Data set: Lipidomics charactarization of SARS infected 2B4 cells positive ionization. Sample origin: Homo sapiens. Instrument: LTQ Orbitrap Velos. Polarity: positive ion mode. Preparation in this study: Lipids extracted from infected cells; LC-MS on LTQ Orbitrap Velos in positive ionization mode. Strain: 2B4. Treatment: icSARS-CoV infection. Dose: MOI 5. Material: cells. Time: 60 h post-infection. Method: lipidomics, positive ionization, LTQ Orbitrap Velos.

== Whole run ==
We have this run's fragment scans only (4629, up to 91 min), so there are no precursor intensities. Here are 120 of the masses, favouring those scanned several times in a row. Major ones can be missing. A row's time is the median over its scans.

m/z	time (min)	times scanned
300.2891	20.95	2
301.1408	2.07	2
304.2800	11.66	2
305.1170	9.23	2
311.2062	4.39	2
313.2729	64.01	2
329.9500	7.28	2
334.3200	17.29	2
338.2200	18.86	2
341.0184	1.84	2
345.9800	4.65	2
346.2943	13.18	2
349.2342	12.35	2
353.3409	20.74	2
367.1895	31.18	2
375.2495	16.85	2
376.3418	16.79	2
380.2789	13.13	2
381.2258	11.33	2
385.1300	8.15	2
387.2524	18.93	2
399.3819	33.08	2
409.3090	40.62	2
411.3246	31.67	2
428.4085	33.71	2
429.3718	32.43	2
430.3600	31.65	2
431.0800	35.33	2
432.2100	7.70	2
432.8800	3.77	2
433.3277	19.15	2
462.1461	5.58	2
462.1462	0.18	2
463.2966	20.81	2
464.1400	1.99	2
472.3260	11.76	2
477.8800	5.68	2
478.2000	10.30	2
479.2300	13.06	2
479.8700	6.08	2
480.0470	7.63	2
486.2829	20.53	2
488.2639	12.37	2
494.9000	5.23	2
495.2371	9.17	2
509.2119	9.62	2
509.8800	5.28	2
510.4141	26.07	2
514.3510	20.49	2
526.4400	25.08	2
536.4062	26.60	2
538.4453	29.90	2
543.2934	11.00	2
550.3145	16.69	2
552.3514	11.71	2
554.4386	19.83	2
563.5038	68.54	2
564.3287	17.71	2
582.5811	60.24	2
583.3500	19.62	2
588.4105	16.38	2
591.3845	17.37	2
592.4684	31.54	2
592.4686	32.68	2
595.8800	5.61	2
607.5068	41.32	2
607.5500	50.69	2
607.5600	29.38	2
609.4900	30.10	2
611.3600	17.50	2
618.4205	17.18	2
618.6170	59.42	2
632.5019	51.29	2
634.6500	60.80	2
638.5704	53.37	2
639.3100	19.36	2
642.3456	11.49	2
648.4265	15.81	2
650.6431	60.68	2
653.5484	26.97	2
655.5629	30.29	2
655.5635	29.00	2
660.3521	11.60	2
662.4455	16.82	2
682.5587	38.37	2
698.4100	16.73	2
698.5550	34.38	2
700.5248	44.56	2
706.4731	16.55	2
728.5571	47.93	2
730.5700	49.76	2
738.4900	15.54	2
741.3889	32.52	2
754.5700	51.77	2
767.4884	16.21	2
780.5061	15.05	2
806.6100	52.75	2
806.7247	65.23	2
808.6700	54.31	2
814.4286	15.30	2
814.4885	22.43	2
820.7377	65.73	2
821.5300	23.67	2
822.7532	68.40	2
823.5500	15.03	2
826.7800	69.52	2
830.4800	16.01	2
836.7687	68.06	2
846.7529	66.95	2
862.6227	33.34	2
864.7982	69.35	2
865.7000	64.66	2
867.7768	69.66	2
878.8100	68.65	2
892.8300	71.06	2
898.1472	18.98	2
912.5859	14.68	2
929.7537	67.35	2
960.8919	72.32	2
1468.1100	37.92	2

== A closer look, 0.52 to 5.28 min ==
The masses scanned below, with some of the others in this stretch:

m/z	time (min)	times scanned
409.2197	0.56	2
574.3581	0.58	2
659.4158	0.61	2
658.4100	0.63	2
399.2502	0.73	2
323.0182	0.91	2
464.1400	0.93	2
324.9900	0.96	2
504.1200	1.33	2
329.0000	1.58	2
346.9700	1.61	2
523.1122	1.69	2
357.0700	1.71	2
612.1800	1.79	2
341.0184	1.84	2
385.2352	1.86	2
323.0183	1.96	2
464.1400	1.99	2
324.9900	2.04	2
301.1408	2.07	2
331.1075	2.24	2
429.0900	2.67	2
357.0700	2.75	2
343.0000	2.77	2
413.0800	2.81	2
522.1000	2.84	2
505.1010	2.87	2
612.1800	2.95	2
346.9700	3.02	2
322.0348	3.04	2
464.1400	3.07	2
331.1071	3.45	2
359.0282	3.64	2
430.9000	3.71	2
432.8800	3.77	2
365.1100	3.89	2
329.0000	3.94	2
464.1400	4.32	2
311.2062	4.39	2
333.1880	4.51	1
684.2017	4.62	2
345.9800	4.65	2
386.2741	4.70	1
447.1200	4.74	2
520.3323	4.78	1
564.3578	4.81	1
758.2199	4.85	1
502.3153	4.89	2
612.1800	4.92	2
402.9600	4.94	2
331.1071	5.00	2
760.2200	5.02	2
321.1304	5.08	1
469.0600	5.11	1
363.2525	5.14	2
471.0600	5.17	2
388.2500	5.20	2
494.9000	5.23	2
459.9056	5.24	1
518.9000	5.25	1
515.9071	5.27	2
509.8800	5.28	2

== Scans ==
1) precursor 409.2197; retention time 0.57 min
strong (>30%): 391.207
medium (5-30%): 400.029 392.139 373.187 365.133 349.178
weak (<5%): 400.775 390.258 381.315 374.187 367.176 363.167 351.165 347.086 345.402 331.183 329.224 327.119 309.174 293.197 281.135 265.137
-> Candidate ion formulas, none certain: C20H34NaO7+, score 0.10.

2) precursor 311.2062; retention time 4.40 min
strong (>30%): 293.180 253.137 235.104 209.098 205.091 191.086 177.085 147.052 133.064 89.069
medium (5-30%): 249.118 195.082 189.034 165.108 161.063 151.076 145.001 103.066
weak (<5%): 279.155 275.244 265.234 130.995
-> Tentative composition C14H31O7+. This scan alone may not settle the call. Some main peaks are unassigned, so the spectrum may be mixed.

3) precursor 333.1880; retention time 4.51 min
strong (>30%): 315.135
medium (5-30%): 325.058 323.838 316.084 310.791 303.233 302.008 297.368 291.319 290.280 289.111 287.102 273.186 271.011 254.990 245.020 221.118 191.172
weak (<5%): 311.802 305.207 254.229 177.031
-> Tentative composition C14H30NaO7+. This ion alone may not settle the call. Some main peaks are unassigned, so the spectrum may be mixed.

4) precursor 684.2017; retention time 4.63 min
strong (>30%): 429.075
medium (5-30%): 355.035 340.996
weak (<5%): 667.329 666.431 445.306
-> Likely siloxane background ion. This scan alone may not settle the call.

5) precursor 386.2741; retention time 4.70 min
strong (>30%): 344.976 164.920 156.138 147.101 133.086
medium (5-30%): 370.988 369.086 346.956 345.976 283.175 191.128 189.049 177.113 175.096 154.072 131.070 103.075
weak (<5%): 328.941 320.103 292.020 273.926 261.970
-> Tentative composition C17H40NO8+.
Assigned peaks:
  m/z 103.075 C5H11O2+
  m/z 131.070 C6H11O3+
  m/z 133.086 C6H13O3+
  m/z 147.101 C7H15O3+
  m/z 156.138 C9H18NO+
  m/z 175.096 C8H15O4+
  m/z 177.113 C8H17O4+
  m/z 191.128 C9H19O4+
  m/z 283.175 C12H27O7+

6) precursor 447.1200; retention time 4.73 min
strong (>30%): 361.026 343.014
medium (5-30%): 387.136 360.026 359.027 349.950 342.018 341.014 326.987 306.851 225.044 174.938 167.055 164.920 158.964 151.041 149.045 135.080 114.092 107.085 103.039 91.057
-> By mass alone: 149.045 C5H9O5+, 114.092 C6H12NO+, 107.085 C8H11+, 103.039 C4H7O3+.

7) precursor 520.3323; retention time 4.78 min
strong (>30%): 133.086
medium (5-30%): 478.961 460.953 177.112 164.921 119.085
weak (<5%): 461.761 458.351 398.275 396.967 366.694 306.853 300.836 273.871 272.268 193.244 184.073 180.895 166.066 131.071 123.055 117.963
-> By mass alone: 133.086 C6H13O3+, 119.085 C9H11+. Commonly read as 133.086 (polyethylene glycol unit), though other structures fit.

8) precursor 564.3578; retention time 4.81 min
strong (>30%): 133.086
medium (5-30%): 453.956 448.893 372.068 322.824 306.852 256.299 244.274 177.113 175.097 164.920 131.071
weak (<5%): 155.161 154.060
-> Tentative composition C24H54NO13+. This spectrum alone may not be enough to confirm it.
Candidates for C24H50O13 [M+NH4]+, with the chance of each:
  dodecaethylene glycol, OCCOCCOCCOCCOCCOCCOCCOCCOCCOCCOCCOCCO (0.52)
  none of these (0.48)
Assigned peaks:
  m/z 131.071 C6H11O3+
  m/z 133.086 C6H13O3+
  m/z 175.097 C8H15O4+
  m/z 177.113 C8H17O4+
  m/z 256.299 C17H38N+

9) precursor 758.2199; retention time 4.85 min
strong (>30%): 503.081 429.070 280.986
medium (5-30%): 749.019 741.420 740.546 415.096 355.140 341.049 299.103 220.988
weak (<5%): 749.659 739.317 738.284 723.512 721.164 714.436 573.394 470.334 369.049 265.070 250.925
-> Likely siloxane background ion. This scan alone may not settle the call.

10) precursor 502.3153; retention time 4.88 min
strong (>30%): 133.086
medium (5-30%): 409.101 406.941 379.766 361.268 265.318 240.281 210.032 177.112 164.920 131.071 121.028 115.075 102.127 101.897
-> Candidate ion formulas, none certain: C29H44NO6+, score 0.61. Under C29H44NO6+: fragments: 131.071 C6H11O3+, 121.028 C7H5O2+, 115.075 C6H11O2+.

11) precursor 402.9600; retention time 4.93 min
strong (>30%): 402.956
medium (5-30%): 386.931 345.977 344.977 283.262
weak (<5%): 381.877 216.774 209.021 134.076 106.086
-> Likely inorganic or metal-containing ion. This scan alone may not settle the call.

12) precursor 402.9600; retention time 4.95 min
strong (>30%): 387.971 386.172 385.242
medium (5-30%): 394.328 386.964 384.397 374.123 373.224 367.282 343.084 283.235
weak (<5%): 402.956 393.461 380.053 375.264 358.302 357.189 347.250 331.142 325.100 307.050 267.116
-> Likely inorganic or metal-containing ion. This scan alone may not settle the call.

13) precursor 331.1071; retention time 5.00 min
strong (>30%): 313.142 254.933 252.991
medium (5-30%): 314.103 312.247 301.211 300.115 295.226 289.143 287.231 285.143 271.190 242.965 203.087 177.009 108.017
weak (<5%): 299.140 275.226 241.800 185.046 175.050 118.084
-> Tentative composition C20H15N2O3+. This scan alone may not settle the call. Some main peaks are unassigned, so the spectrum may be mixed.

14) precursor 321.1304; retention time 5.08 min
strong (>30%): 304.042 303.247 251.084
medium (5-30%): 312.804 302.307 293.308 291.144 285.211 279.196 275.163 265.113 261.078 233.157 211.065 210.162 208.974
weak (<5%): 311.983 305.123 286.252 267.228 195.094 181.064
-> Tentative composition C15H22NaO6+. This scan alone may not settle the call. Some main peaks are unassigned, so the spectrum may be mixed.

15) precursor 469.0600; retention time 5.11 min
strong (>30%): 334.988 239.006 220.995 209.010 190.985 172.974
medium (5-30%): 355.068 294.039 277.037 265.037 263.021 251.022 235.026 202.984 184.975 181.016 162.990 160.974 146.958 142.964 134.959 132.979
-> Likely metal adduct ion.

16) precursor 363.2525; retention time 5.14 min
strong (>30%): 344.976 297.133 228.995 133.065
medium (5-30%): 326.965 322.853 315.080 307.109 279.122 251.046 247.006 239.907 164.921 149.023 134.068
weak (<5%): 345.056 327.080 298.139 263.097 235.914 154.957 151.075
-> Tentative composition C22H35O4+.

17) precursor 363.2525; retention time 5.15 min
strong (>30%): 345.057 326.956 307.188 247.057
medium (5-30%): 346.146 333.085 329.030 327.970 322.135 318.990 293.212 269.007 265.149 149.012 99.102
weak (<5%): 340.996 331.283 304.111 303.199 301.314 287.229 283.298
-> Tentative composition C22H35O4+. This scan alone may not settle the call. Some main peaks are unassigned, so the spectrum may be mixed.

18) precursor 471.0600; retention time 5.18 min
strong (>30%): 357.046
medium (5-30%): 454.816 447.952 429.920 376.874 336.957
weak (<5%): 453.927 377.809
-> Likely inorganic or metal-containing ion.

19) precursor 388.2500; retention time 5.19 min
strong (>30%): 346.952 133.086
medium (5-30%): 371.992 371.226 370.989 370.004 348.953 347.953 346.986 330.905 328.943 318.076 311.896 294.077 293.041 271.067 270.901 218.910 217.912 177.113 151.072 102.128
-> By mass alone: 133.086 C6H13O3+, 102.128 C6H16N+. Commonly read as 133.086 (polyethylene glycol unit), though other structures fit.

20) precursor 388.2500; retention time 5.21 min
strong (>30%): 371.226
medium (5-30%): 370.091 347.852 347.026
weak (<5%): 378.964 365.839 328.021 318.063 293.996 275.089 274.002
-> Candidate ion formulas, none certain: C20H38NO4S+, score 0.42.

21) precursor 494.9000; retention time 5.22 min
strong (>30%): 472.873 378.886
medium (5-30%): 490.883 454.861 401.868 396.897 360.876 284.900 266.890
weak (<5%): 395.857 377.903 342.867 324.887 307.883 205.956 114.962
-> Likely inorganic or metal-containing ion.

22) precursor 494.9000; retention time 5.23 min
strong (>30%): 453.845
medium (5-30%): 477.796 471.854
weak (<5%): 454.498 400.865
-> Likely inorganic or metal-containing ion. This scan alone may not settle the call.

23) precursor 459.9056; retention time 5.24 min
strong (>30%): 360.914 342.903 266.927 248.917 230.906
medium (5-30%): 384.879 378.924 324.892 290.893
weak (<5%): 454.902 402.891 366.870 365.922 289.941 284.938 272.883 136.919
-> Likely inorganic or metal-containing ion.

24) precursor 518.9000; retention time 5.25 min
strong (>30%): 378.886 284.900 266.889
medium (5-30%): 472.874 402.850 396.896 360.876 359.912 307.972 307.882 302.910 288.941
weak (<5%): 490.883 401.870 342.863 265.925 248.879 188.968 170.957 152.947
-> Likely inorganic or metal-containing ion.

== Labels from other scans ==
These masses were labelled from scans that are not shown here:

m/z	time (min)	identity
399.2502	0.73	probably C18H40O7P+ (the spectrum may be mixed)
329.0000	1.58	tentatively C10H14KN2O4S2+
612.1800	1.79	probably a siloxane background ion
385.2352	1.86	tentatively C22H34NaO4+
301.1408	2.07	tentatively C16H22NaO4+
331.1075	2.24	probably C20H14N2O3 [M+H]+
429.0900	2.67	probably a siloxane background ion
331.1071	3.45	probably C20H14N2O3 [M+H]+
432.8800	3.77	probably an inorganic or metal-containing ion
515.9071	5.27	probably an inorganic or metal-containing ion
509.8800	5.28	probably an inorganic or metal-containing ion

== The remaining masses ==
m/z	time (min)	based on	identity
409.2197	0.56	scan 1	no label
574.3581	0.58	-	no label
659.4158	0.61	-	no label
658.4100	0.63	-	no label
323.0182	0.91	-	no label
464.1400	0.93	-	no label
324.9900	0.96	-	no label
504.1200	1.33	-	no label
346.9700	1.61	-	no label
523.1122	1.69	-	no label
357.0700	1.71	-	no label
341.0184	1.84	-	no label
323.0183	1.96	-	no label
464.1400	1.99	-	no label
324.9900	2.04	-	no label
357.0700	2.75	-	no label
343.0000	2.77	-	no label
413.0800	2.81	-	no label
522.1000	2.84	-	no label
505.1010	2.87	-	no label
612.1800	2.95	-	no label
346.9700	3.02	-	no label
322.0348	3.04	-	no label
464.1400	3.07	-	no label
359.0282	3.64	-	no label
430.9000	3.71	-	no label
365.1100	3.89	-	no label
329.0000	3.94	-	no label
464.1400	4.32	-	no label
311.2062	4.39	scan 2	tentatively C14H31O7+ (the spectrum may be mixed)
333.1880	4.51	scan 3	tentatively C14H30NaO7+ (the spectrum may be mixed)
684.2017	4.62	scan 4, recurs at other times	probably a siloxane background ion (perhaps background, or a peak's tail)
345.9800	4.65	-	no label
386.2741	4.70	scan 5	tentatively C17H40NO8+
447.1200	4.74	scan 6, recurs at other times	no label (perhaps background, or a peak's tail)
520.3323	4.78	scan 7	no label
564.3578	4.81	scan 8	tentatively C24H54NO13+
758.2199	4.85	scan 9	probably a siloxane background ion
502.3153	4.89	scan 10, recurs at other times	no label (perhaps background, or a peak's tail)
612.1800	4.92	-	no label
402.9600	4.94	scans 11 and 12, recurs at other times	probably an inorganic or metal-containing ion (perhaps background, or a peak's tail)
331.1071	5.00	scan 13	tentatively C20H15N2O3+ (the spectrum may be mixed)
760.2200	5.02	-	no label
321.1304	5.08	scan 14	tentatively C15H22NaO6+ (the spectrum may be mixed)
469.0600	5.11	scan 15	probably a metal adduct ion
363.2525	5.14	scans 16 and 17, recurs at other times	tentatively C22H35O4+ (perhaps background, or a peak's tail)
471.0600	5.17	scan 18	probably an inorganic or metal-containing ion
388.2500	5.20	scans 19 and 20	no label
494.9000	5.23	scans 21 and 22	probably an inorganic or metal-containing ion
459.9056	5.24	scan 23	probably an inorganic or metal-containing ion
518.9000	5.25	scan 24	probably an inorganic or metal-containing ion